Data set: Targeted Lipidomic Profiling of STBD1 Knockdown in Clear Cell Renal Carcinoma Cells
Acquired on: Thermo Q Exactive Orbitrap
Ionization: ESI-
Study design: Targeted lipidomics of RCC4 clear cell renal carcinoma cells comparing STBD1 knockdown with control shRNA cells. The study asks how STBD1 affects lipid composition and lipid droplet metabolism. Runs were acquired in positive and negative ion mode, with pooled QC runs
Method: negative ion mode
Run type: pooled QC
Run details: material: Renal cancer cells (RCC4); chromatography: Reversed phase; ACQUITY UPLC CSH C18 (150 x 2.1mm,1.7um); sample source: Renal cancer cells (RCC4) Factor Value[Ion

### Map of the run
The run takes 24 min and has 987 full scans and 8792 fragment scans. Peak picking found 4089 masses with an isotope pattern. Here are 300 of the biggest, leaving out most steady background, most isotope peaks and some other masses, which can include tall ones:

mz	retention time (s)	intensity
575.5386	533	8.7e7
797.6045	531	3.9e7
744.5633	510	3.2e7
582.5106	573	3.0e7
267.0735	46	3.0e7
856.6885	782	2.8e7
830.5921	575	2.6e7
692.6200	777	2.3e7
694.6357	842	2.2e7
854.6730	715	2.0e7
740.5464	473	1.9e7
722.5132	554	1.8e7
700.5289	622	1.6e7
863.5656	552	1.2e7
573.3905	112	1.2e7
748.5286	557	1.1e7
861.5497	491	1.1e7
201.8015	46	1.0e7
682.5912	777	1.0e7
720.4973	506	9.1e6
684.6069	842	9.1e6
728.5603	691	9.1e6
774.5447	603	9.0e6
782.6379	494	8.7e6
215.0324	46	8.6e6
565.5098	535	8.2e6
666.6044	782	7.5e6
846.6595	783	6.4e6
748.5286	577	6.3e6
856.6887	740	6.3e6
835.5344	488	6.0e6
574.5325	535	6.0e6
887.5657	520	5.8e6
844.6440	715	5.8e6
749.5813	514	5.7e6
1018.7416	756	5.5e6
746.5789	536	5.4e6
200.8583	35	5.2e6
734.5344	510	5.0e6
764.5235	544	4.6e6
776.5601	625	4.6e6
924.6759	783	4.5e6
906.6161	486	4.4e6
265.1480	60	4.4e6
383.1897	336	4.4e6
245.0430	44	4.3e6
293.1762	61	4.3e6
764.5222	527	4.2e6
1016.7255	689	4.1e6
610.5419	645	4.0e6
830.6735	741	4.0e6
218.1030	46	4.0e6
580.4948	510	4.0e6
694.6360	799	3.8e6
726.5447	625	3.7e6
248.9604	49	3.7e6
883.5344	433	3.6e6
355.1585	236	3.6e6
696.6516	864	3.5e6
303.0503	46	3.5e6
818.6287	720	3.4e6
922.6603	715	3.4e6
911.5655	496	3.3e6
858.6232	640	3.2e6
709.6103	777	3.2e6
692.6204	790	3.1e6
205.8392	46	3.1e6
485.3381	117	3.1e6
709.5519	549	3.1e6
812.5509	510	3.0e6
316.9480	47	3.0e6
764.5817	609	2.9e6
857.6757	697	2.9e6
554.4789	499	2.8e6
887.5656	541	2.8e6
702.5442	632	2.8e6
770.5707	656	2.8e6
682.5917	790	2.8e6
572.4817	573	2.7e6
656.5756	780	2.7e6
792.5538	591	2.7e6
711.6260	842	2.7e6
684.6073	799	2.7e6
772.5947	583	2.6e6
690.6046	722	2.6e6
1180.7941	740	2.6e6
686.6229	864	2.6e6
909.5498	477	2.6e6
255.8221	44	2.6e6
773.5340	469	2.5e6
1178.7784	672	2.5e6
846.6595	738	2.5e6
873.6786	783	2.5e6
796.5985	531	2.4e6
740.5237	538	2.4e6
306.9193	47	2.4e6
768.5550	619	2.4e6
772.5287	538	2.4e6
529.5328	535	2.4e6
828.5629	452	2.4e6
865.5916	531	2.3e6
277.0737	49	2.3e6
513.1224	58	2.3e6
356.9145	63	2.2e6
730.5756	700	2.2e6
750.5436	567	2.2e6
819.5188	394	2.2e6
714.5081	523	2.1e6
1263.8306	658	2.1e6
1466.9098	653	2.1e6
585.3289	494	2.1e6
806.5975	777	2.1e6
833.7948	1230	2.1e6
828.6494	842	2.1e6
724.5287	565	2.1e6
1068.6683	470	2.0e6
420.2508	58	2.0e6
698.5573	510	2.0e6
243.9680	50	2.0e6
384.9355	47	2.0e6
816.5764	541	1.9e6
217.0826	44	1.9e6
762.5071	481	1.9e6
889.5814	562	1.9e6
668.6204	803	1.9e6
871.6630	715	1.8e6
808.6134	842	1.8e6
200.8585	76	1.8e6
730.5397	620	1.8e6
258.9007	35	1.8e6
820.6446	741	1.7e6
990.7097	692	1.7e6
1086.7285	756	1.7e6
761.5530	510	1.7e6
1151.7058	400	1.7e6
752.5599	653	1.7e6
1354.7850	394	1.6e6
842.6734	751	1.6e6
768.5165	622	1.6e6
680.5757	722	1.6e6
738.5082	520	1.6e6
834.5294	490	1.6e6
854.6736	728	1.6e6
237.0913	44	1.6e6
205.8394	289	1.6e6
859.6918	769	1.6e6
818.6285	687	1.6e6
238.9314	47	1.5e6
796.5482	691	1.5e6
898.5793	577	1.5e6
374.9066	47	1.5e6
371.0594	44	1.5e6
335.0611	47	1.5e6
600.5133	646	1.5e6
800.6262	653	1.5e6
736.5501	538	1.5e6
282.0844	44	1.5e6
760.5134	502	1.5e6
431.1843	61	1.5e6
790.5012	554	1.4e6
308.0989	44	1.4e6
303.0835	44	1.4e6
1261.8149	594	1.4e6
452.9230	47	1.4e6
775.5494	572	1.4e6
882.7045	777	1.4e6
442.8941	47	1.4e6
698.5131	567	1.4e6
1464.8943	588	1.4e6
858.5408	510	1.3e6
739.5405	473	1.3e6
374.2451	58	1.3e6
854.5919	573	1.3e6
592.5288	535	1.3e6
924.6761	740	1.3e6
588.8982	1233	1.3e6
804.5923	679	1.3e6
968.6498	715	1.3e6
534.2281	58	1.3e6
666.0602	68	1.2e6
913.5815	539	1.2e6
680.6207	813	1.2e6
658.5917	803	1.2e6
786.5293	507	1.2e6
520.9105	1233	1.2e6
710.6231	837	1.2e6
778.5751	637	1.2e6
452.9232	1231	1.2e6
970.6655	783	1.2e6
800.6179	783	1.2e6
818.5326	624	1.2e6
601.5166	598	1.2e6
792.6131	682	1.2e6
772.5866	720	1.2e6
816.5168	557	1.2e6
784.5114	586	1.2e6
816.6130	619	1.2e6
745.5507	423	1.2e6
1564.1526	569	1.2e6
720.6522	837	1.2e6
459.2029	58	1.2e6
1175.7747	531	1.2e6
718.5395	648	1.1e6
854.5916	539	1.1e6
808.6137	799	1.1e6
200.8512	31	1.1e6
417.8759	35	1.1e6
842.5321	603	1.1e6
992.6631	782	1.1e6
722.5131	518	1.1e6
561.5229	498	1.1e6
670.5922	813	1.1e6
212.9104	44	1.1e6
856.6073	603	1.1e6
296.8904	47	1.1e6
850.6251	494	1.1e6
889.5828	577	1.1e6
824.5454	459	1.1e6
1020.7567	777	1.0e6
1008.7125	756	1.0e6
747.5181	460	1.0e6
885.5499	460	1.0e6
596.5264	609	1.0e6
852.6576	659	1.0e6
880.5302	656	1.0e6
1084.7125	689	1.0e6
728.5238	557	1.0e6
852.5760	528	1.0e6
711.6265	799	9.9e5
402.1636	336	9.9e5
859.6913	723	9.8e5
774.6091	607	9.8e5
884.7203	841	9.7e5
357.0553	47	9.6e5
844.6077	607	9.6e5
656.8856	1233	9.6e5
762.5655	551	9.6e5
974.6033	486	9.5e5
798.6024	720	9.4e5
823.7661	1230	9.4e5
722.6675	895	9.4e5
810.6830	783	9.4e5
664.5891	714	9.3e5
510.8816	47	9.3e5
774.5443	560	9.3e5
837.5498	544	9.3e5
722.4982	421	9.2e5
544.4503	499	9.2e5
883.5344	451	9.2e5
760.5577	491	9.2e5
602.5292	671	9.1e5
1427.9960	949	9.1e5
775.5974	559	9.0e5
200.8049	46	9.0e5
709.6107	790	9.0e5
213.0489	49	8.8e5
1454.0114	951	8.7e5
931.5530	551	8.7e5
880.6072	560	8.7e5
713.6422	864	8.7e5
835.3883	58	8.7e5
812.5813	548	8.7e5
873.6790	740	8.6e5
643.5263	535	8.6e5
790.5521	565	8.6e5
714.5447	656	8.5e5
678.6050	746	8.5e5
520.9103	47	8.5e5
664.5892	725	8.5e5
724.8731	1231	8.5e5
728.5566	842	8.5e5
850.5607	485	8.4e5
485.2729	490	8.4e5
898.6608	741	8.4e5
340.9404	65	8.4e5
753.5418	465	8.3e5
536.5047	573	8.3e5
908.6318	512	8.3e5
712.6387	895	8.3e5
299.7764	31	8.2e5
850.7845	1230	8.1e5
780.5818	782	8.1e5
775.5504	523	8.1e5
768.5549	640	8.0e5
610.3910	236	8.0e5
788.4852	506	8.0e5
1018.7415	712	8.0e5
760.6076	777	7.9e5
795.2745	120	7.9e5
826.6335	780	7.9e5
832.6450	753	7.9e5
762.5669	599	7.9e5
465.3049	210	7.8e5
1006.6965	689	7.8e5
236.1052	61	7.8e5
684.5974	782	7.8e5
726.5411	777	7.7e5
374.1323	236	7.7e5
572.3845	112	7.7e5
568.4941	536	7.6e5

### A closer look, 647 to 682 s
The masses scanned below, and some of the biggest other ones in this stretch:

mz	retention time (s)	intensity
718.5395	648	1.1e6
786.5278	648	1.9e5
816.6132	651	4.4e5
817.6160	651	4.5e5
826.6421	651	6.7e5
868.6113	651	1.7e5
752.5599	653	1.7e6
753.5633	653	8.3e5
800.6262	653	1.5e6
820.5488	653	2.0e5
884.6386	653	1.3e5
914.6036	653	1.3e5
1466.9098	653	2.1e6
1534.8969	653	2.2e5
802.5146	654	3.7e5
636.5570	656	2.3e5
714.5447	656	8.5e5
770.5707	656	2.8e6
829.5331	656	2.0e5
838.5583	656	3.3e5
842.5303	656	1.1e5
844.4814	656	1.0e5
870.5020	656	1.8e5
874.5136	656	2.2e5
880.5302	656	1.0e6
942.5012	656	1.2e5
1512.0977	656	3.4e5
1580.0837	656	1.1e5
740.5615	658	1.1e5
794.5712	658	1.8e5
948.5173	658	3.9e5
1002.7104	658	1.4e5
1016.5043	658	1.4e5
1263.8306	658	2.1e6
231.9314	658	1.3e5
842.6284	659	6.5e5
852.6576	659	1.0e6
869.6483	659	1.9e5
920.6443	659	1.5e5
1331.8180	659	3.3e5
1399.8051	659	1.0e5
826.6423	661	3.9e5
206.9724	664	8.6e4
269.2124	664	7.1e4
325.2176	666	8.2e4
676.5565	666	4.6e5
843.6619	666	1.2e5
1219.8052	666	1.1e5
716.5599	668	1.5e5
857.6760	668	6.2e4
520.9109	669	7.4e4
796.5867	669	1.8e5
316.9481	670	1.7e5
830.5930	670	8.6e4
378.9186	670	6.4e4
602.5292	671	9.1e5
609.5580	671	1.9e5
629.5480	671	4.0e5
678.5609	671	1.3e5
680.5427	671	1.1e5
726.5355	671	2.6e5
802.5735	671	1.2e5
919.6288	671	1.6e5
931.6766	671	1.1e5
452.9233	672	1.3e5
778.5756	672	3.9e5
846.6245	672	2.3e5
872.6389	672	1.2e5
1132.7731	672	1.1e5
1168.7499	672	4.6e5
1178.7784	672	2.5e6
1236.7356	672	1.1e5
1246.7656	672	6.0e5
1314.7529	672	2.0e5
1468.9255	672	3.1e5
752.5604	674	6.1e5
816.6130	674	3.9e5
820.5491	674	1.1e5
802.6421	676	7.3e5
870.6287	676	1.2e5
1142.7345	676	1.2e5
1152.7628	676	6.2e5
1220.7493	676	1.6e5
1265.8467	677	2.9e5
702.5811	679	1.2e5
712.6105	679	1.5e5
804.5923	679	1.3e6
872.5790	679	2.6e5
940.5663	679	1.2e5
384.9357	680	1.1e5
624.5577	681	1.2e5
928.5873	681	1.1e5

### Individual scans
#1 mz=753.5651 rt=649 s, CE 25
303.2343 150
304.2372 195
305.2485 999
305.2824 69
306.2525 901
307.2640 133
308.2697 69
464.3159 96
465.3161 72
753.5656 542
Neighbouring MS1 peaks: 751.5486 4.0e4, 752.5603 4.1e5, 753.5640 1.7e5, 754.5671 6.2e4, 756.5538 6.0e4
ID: Ion formula probably C43H79NO7P-. The selected precursor is its M+1 isotope peak.

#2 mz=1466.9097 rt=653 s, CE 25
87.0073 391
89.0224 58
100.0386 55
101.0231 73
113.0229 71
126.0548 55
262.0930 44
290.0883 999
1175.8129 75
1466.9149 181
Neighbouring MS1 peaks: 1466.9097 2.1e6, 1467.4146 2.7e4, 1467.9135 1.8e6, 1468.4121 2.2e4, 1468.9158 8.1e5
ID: Tentatively GM2 d20:1/22:0, CCCCCCCCCCCCCCCC=CC(O)C(COC1OC(CO)C(OC2OC(CO)C(OC3OC(CO)C(O)C(O)C3NC(C)=O)C(OC3(C(=O)O)CC(O)C(NC(C)=O)C(C(O)C(O)CO)O3)C2O)C(O)C1O)NC(=O)CCCCCCCCCCCCCCCCCCCCC or a related isomer (C73H133N3O26, [M-H]-).
Annotated peaks: 262.0930 C10H16NO7-; 290.0883 C11H16NO8-; 1175.8129 C62H115N2O18-; 1466.9149 C73H132N3O26- precursor

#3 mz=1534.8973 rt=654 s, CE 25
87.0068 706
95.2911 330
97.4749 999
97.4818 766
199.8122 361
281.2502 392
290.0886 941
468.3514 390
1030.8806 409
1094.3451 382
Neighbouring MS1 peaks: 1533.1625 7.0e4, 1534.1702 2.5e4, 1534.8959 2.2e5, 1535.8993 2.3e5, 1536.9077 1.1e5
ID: Elutes with scan 2, and the two masses fit one molecule, C73H133N3O26, as [M-H]- there and [M-H+HCOONa]- here. The ion is then C74H133N3NaO28-.

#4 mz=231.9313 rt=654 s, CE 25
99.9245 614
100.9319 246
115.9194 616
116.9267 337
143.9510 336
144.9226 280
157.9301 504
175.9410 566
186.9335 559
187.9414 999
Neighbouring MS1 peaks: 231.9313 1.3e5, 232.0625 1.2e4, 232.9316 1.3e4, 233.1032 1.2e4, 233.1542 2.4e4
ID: Likely inorganic or metal-containing ion.

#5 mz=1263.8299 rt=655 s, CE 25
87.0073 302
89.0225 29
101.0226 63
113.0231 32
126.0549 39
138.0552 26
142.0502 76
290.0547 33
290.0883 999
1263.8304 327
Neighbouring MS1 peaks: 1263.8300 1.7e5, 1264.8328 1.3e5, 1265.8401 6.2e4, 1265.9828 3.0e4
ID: Ion formula probably C65H119N2O21-. This scan alone may not settle the call.
Annotated peaks: 142.0502 C6H8NO3-; 290.0883 C11H16NO8-; 1263.8304 C65H119N2O21- precursor

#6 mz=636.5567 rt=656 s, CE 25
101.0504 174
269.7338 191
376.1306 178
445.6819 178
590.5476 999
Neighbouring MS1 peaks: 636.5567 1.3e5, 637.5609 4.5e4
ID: Ion formula probably C39H74NO5-.

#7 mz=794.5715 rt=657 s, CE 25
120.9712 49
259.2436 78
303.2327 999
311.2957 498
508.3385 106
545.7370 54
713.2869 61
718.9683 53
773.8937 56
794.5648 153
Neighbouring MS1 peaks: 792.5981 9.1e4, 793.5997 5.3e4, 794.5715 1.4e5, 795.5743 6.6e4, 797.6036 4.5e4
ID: Composition C45H81NO8P-; not identified further. Class: Glycerophospholipids.
Annotated peaks: 259.2436 C19H31-; 303.2327 C20H31O2-; 311.2957 C20H39O2-; 794.5648 C45H81NO8P- precursor

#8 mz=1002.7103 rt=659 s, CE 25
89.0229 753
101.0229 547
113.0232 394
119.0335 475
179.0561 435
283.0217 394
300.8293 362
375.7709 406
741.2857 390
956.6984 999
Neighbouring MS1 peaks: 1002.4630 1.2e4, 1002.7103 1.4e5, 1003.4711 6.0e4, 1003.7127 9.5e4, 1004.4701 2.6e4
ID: Composition C54H100NO15-; not identified further. This scan alone may not settle the call. Some main peaks are unassigned, so the spectrum may be mixed.

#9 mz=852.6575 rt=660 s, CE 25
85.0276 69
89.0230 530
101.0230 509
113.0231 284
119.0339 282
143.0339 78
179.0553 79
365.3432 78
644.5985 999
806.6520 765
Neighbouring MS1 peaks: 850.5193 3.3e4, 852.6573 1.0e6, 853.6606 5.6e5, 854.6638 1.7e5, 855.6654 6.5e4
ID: Composition C49H90NO10-; not identified further.
Annotated peaks: 179.0553 C6H11O6-; 365.3432 C24H45O2-; 644.5985 C42H78NO3-; 806.6520 C48H88NO8- (CH2O2 lost)

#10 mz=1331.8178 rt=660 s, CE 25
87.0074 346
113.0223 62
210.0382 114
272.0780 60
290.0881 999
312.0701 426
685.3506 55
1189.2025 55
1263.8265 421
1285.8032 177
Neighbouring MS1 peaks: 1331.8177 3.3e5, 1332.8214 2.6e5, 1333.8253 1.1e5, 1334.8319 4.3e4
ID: Tentatively GM3 d20:0/22:1, CCCCCCCCC=CCCCCCCCCCCCC(=O)NC(COC1OC(CO)C(OC2OC(CO)C(O)C(OC3(C(=O)O)CC(O)C(NC(C)=O)C(C(O)C(O)CO)O3)C2O)C(O)C1O)C(O)CCCCCCCCCCCCCCCCC or a related isomer (C65H120N2O21, [M-H+HCOONa]-). Another ion of the same compound would help confirm this.
Annotated peaks: 113.0223 C3H6NaO3-; 210.0382 C7H9NNaO5-; 272.0780 C11H14NO7-; 290.0881 C11H16NO8-; 312.0701 C11H15NNaO8-

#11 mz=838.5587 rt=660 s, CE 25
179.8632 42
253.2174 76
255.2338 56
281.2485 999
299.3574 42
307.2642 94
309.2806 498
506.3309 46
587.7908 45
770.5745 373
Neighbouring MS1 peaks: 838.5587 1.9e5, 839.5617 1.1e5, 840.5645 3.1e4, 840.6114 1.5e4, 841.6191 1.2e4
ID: [M-H+HCOONa]- of PE 38:2, C43H82NO8P. Another ion of the same compound would help confirm this.
Annotated peaks: 253.2174 C16H29O2-; 255.2338 C16H31O2-; 281.2485 C18H33O2-; 307.2642 C20H35O2-; 309.2806 C20H37O2-

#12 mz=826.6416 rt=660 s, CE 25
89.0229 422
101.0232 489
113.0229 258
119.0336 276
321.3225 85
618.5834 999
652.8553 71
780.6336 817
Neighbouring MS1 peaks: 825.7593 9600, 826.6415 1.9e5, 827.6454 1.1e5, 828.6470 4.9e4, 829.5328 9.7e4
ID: Composition C47H88NO10-; not identified further.
Annotated peaks: 618.5834 C40H76NO3-; 780.6336 C46H86NO8- (CH2O2 lost)

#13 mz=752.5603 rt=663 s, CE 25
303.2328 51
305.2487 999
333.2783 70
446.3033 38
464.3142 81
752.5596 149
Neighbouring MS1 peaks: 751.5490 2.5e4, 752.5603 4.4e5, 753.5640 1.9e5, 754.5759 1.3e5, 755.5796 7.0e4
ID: Ion C43H79NO7P-, likely [M-H]- of C43H80NO7P; structure open.
Annotated peaks: 303.2328 C20H31O2-; 305.2487 C20H33O2-; 464.3142 C23H47NO6P-; 752.5596 C43H79NO7P- precursor

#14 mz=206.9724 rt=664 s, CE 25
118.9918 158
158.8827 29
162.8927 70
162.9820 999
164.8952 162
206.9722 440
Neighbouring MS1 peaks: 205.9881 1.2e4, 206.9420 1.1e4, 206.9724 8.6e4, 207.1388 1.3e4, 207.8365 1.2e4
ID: Likely inorganic or metal-containing ion.

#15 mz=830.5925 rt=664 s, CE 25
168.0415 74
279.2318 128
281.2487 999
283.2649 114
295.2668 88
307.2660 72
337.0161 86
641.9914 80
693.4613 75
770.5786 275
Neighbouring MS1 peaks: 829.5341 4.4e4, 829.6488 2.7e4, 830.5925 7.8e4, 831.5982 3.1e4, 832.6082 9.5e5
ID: Ion C45H85NO10P-, likely [M+HCOO]- of C44H84NO8P; structure open.
Annotated peaks: 281.2487 C18H33O2-; 283.2649 C18H35O2-

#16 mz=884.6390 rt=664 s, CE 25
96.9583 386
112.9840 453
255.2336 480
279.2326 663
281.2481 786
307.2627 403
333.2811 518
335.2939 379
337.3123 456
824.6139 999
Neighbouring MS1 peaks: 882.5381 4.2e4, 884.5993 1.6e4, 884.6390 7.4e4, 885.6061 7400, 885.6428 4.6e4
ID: Level 3: PC 40:3 | C48H90NO8P | [M+HCOO]-. Sum composition; the individual chains are not resolved.
Annotated peaks: 255.2336 C16H31O2-; 279.2326 C18H31O2-; 281.2481 C18H33O2-

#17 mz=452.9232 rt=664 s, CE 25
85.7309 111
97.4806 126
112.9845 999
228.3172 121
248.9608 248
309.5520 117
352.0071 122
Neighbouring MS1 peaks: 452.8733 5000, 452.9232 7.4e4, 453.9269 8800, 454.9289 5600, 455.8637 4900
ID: Likely inorganic or metal-containing ion. This scan alone may not settle the call.

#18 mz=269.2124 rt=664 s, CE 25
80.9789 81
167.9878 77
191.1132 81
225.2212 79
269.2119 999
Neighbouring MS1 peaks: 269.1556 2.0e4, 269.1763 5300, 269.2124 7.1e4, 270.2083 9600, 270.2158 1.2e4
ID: Composition C16H29O3-; not identified further.

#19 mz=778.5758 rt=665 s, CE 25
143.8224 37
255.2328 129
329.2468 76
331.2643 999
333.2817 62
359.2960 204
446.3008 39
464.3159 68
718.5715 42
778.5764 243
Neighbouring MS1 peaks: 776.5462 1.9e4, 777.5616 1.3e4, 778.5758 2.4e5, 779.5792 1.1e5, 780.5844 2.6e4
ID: [M-H]- of PE O-40:5, C45H82NO7P.
Annotated peaks: 255.2328 C16H31O2-; 331.2643 C22H35O2-; 359.2960 C24H39O2-; 464.3159 C23H47NO6P-; 778.5764 C45H81NO7P- precursor

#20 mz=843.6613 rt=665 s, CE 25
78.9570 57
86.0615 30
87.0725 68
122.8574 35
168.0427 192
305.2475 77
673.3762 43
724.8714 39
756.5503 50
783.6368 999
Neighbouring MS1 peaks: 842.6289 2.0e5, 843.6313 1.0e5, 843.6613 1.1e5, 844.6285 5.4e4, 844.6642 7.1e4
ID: Likely the lipid SM 41:2;O2 (C46H91N2O6P, [M+HCOO]-). The spectrum may be mixed.
Annotated peaks: 168.0427 C4H11NO4P-; 305.2475 C20H33O2-; 783.6368 C45H88N2O6P- (C2H4O2 lost)

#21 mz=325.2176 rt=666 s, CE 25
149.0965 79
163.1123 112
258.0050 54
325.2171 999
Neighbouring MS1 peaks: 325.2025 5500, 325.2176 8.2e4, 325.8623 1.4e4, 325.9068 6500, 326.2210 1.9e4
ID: Ion C22H29O2-, likely [M-H]- of C22H30O2; structure open.
Annotated peaks: 149.0965 C10H13O-; 163.1123 C11H15O-; 325.2171 C22H29O2- precursor

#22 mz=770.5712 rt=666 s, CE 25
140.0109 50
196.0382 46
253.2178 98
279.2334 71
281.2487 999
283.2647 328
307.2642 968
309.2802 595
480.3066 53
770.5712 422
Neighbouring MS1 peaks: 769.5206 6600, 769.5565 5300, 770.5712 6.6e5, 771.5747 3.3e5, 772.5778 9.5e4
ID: Comes out with scan 11, and the two masses fit one molecule, C43H82NO8P, as [M-H+HCOONa]- there and [M-H]- here. Fragments are those of a phosphatidylethanolamine. Mass fits PE 38:2, C43H82NO8P, as [M-H]-. Only the total of carbons and double bonds is known.
Annotated peaks: 140.0109 C2H7NO4P-; 196.0382 C5H11NO5P-; 253.2178 C16H29O2-; 279.2334 C18H31O2-; 281.2487 C18H33O2-; 283.2647 C18H35O2-; 307.2642 C20H35O2-; 309.2802 C20H37O2-; 770.5712 C43H81NO8P- precursor

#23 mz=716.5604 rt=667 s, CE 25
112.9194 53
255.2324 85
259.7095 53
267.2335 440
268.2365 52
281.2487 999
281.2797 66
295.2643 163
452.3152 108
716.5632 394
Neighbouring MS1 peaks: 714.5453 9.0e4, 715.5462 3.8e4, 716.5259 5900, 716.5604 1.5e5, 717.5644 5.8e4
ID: Composition C40H79NO7P-; not identified further.
Annotated peaks: 255.2324 C16H31O2-; 267.2335 C17H31O2-; 281.2487 C18H33O2-; 295.2643 C19H35O2-; 452.3152 C22H47NO6P-; 716.5632 C40H79NO7P- precursor

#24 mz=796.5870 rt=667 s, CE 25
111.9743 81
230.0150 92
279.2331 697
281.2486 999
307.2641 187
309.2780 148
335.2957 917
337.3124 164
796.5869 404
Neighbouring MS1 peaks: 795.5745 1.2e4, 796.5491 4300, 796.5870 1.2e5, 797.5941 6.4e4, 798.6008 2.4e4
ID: Ion C45H83NO8P-, likely [M-H]- of C45H84NO8P; structure open.
Annotated peaks: 279.2331 C18H31O2-; 281.2486 C18H33O2-; 307.2641 C20H35O2-; 335.2957 C22H39O2-; 796.5869 C45H83NO8P- precursor

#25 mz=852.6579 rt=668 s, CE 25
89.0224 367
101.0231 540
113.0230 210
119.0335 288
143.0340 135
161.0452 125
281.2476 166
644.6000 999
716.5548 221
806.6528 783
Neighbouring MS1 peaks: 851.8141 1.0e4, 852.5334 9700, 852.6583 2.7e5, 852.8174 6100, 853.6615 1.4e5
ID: Composition C49H90NO10-; not identified further. Class: Sphingolipids.
Annotated peaks: 143.0340 C6H7O4-; 161.0452 C6H9O5-; 281.2476 C18H33O2-; 644.6000 C42H78NO3-; 806.6528 C48H88NO8- (CH2O2 lost)

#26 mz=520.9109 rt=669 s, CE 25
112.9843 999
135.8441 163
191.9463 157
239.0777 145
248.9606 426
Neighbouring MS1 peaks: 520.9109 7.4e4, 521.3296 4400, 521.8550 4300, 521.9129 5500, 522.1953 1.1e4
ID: Likely inorganic or metal-containing ion.

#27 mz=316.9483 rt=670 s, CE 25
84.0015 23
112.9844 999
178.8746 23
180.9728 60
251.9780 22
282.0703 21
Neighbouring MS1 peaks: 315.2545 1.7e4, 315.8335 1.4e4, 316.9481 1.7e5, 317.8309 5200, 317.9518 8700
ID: Likely inorganic or metal-containing ion.

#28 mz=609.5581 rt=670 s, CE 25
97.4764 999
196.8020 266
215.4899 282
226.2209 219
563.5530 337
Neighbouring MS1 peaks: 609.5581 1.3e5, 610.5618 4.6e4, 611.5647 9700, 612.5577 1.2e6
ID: Ion formula probably C37H73N2O4-. Some main peaks are unassigned, so the spectrum may be mixed.

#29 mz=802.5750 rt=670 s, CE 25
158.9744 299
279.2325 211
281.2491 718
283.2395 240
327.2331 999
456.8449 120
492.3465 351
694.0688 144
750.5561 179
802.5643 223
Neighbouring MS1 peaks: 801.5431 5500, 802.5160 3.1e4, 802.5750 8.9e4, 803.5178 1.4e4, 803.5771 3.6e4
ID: Ion C47H81NO7P-, likely [M-H]- of C47H82NO7P; structure open.
Annotated peaks: 279.2325 C18H31O2-; 281.2491 C18H33O2-; 327.2331 C22H31O2-; 492.3465 C25H51NO6P-; 750.5561 C44H79O7P-•

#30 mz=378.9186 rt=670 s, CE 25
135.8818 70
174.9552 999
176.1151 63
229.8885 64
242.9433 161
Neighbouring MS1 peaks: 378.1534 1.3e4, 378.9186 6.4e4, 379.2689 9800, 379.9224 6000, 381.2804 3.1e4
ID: Likely inorganic or metal-containing ion.

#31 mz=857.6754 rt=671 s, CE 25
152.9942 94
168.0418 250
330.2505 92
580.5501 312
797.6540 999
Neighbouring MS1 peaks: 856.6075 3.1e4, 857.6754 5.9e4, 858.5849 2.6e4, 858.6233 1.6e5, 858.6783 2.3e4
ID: Level 3: SM 42:2;O2 | C47H93N2O6P | [M+HCOO]-. Sum composition; the individual chains are not resolved.
Annotated peaks: 168.0418 C8H8O4-•; 797.6540 C46H90N2O6P- (C2H4O2 lost)

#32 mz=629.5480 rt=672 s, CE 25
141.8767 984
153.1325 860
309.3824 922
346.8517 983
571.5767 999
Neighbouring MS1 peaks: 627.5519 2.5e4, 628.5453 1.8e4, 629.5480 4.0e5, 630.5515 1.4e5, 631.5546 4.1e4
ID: Likely inorganic or metal-containing ion.

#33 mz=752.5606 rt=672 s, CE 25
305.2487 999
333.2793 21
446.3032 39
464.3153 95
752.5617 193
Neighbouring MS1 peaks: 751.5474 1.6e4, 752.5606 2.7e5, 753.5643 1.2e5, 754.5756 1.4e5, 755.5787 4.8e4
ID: Composition C43H79NO7P-; not identified further. Class: Glycerophospholipids.
Annotated peaks: 305.2487 C20H33O2-; 464.3153 C23H47NO6P-; 752.5617 C43H79NO7P- precursor

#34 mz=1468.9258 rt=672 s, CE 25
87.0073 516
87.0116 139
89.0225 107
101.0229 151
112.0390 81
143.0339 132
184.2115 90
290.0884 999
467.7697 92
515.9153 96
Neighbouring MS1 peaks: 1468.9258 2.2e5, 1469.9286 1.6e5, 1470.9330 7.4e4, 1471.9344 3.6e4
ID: Ion C73H134N3O26-, likely [M-H]- of C73H135N3O26; structure open.
Candidates for C73H135N3O26 [M-H]-, with the chance of each: GM2 d18:0/24:0, CCCCCCCCCCCCCCCCCCCCCCCC(=O)NC(COC1OC(CO)C(OC2OC(CO)C(OC3OC(CO)C(O)C(O)C3NC(C)=O)C(OC3(C(=O)O)CC(O)C(NC(C)=O)C(C(O)C(O)CO)O3)C2O)C(O)C1O)C(O)CCCCCCCCCCCCCCC, p=18%; none of these, p=82%
Annotated peaks: 143.0339 C4H5N3O3-•; 290.0884 C11H16NO8-

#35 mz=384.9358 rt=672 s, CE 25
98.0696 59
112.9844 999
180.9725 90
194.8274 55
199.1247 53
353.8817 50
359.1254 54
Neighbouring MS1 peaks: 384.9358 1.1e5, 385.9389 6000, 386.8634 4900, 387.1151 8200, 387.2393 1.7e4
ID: Likely inorganic or metal-containing ion.

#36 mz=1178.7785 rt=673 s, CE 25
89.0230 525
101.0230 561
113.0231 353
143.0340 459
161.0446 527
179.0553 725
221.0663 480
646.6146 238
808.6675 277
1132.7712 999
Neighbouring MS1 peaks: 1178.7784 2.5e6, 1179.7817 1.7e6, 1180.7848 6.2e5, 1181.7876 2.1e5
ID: Composition C61H112NO20-; not identified further.
Annotated peaks: 143.0340 C6H7O4-; 161.0446 C6H9O5-; 179.0553 C6H11O6-; 221.0663 C8H13O7-; 808.6675 C48H90NO8-; 1132.7712 C60H110NO18- (CH2O2 lost)

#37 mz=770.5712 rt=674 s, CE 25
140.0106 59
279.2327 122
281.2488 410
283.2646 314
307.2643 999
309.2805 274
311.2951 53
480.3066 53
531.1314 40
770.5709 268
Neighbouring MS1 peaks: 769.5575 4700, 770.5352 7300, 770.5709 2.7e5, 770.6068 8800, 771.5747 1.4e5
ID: This mass peaks at the same time as that of scan 11, and together they fit one molecule, C43H82NO8P, as [M-H+HCOONa]- there and [M-H]- here. phosphatidylethanolamine; PE 38:2; C43H82NO8P; [M-H]-.
Annotated peaks: 279.2327 C18H31O2-; 281.2488 C18H33O2-; 283.2646 C18H35O2-; 307.2643 C20H35O2-; 309.2805 C20H37O2-; 311.2951 C20H39O2-; 770.5709 C43H81NO8P- precursor

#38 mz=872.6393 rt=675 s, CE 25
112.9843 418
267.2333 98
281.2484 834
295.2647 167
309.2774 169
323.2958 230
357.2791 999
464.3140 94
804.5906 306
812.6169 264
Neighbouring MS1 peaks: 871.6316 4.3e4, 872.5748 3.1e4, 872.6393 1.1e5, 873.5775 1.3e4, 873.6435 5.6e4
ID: PC 18:1_21:1, C47H90NO8P, [M+HCOO]-; phosphatidylcholine by its class-specific fragments.
Annotated peaks: 267.2333 C17H31O2-; 281.2484 C18H33O2-; 295.2647 C19H35O2-; 323.2958 C21H39O2-; 357.2791 C24H37O2-; 464.3140 C23H47NO6P-; 804.5906 C47H83NO7P-; 812.6169 C46H87NO8P- (C2H4O2 lost)

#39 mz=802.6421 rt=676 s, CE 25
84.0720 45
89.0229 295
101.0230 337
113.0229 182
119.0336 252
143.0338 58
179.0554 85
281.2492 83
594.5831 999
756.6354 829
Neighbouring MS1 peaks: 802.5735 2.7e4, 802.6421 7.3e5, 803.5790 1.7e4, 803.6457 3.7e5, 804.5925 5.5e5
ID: Composition C45H88NO10-; not identified further.
Annotated peaks: 179.0554 C6H11O6-; 281.2492 C18H33O2-; 594.5831 C38H76NO3-; 756.6354 C44H86NO8- (CH2O2 lost)

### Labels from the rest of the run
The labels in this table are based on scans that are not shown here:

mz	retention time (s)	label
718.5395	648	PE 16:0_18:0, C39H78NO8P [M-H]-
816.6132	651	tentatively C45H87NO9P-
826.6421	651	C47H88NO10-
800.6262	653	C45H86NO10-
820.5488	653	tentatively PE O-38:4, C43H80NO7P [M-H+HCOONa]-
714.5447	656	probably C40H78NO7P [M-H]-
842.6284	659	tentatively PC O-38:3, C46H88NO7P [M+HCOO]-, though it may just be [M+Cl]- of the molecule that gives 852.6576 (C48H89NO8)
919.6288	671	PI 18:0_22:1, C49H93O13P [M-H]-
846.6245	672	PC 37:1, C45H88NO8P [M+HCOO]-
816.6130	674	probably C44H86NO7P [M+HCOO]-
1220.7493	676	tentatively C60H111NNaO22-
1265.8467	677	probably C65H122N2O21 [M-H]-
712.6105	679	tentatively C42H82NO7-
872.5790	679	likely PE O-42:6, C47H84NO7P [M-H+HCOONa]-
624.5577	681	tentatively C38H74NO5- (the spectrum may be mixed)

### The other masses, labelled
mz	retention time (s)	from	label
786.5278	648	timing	probably [M-H+HCOONa]- of the molecule that gives 718.5395 (PE 16:0_18:0)
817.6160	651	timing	probably [M+NO3]- of the molecule that gives 800.6262 (C44H85NO8)
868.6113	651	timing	probably [M+HCOO+HCOONa]- of the molecule that gives 800.6262 (C44H85NO8)
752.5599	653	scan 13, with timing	probably [M-H]- of the molecule that gives 820.5488 (tentatively PE O-38:4)
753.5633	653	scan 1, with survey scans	probably an isotope peak of 752.5599
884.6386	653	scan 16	PC 40:3, C48H90NO8P [M+HCOO]-
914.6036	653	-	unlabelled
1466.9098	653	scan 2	tentatively GM2 d20:1/22:0 or an isomer, C73H133N3O26 [M-H]-
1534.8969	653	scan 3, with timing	probably [M-H+HCOONa]- of the molecule that gives 1466.9098 (tentatively GM2 d20:1/22:0 or an isomer)
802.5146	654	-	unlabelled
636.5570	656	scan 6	tentatively C39H74NO5-
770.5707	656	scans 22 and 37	PE 38:2, C43H82NO8P [M-H]-
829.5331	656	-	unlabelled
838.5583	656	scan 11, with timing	probably [M-H+HCOONa]- of the molecule that gives 770.5707 (PE 38:2)
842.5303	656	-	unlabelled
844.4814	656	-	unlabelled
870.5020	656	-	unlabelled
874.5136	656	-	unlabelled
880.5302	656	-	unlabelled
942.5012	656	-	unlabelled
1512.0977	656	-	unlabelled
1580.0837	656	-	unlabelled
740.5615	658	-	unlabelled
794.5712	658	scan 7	C45H81NO8P-
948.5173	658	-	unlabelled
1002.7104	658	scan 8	probably C54H100NO15- (the spectrum may be mixed)
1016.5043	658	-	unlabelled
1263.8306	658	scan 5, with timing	probably [M-H]- of the molecule that gives 1331.8180 (tentatively GM3 d20:0/22:1 or an isomer)
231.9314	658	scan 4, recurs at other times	probably an inorganic or metal-containing ion (perhaps background, or a peak's tail)
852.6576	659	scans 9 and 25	C49H90NO10-, which with 869.6483 and 920.6443 fits [M+HCOO]- of C48H89NO8
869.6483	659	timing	probably [M+NO3]- of the molecule that gives 852.6576 (C48H89NO8)
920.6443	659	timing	probably [M+HCOO+HCOONa]- of the molecule that gives 852.6576 (C48H89NO8)
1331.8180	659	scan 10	tentatively GM3 d20:0/22:1 or an isomer, C65H120N2O21 [M-H+HCOONa]-
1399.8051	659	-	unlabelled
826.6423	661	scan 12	C47H88NO10-
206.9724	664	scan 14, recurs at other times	probably an inorganic or metal-containing ion (perhaps background, or a peak's tail)
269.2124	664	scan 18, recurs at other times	probably C16H29O3- (perhaps background, or a peak's tail)
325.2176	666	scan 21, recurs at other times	probably C22H30O2 [M-H]- (perhaps background, or a peak's tail)
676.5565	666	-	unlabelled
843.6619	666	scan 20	likely SM 41:2;O2, C46H91N2O6P [M+HCOO]- (the spectrum may be mixed)
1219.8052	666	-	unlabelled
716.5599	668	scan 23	C40H79NO7P-
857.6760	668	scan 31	SM 42:2;O2, C47H93N2O6P [M+HCOO]-
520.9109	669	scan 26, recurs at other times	probably an inorganic or metal-containing ion (perhaps background, or a peak's tail)
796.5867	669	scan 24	probably C45H84NO8P [M-H]-
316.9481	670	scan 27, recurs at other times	probably an inorganic or metal-containing ion (perhaps background, or a peak's tail)
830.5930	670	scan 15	probably C44H84NO8P [M+HCOO]-
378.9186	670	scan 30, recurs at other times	probably an inorganic or metal-containing ion (perhaps background, or a peak's tail)
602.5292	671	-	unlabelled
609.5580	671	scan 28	tentatively C37H73N2O4- (the spectrum may be mixed)
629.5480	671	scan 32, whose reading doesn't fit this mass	unlabelled
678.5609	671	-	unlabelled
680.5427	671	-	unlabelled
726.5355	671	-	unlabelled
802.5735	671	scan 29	probably C47H82NO7P [M-H]-
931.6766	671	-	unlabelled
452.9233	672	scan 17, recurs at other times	probably an inorganic or metal-containing ion (perhaps background, or a peak's tail)
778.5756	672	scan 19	PE O-40:5, C45H82NO7P [M-H]-
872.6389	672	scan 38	PC 18:1_21:1, C47H90NO8P [M+HCOO]-
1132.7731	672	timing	probably [M-H]- of the molecule that gives 1178.7784 (C60H111NO18)
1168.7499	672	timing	probably [M+Cl]- of the molecule that gives 1178.7784 (C60H111NO18)
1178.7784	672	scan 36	C61H112NO20-, which with 1132.7731, 1168.7499 and 1246.7656 fits [M+HCOO]- of C60H111NO18
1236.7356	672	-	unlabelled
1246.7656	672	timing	probably [M+HCOO+HCOONa]- of the molecule that gives 1178.7784 (C60H111NO18)
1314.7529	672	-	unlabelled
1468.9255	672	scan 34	probably C73H135N3O26 [M-H]-
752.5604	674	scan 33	C43H79NO7P-
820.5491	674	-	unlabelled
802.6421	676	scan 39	C45H88NO10-
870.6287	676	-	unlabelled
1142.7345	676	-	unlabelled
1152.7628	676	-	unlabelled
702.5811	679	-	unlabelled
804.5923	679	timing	probably [M-H]- of the molecule that gives 872.5790 (likely PE O-42:6)
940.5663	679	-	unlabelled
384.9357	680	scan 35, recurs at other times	probably an inorganic or metal-containing ion (perhaps background, or a peak's tail)
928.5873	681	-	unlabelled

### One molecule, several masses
- At 648 s, 2 masses probably come from one molecule, PE 16:0_18:0 (C39H78NO8P): 718.5395 [M-H]- and 786.5278 [M-H+HCOONa]-.
- At 653 s, 2 masses probably come from one molecule, tentatively GM2 d20:1/22:0 or an isomer (C73H133N3O26): 1466.9098 [M-H]- and 1534.8969 [M-H+HCOONa]-.
- At 653 s, 2 masses probably come from one molecule, tentatively PE O-38:4 (C43H80NO7P): 820.5488 [M-H+HCOONa]- and 752.5599 [M-H]-.
- At 653 s, 3 masses probably come from one molecule, C44H85NO8: 800.6262 [M+HCOO]-, 817.6160 [M+NO3]- and 868.6113 [M+HCOO+HCOONa]-.
- At 656 s, 2 masses probably come from one molecule, PE 38:2 (C43H82NO8P): 770.5707 [M-H]- and 838.5583 [M-H+HCOONa]-.
- At 659 s, 2 masses probably come from one molecule, tentatively GM3 d20:0/22:1 or an isomer (C65H120N2O21): 1331.8180 [M-H+HCOONa]- and 1263.8306 [M-H]-.
- At 659 s, 3 masses probably come from one molecule, C48H89NO8: 852.6576 [M+HCOO]-, 869.6483 [M+NO3]- and 920.6443 [M+HCOO+HCOONa]-.
- At 672 s, 4 masses probably come from one molecule, C60H111NO18: 1178.7784 [M+HCOO]-, 1132.7731 [M-H]-, 1168.7499 [M+Cl]- and 1246.7656 [M+HCOO+HCOONa]-.
- At 679 s, 2 masses probably come from one molecule, likely PE O-42:6 (C47H84NO7P): 872.5790 [M-H+HCOONa]- and 804.5923 [M-H]-.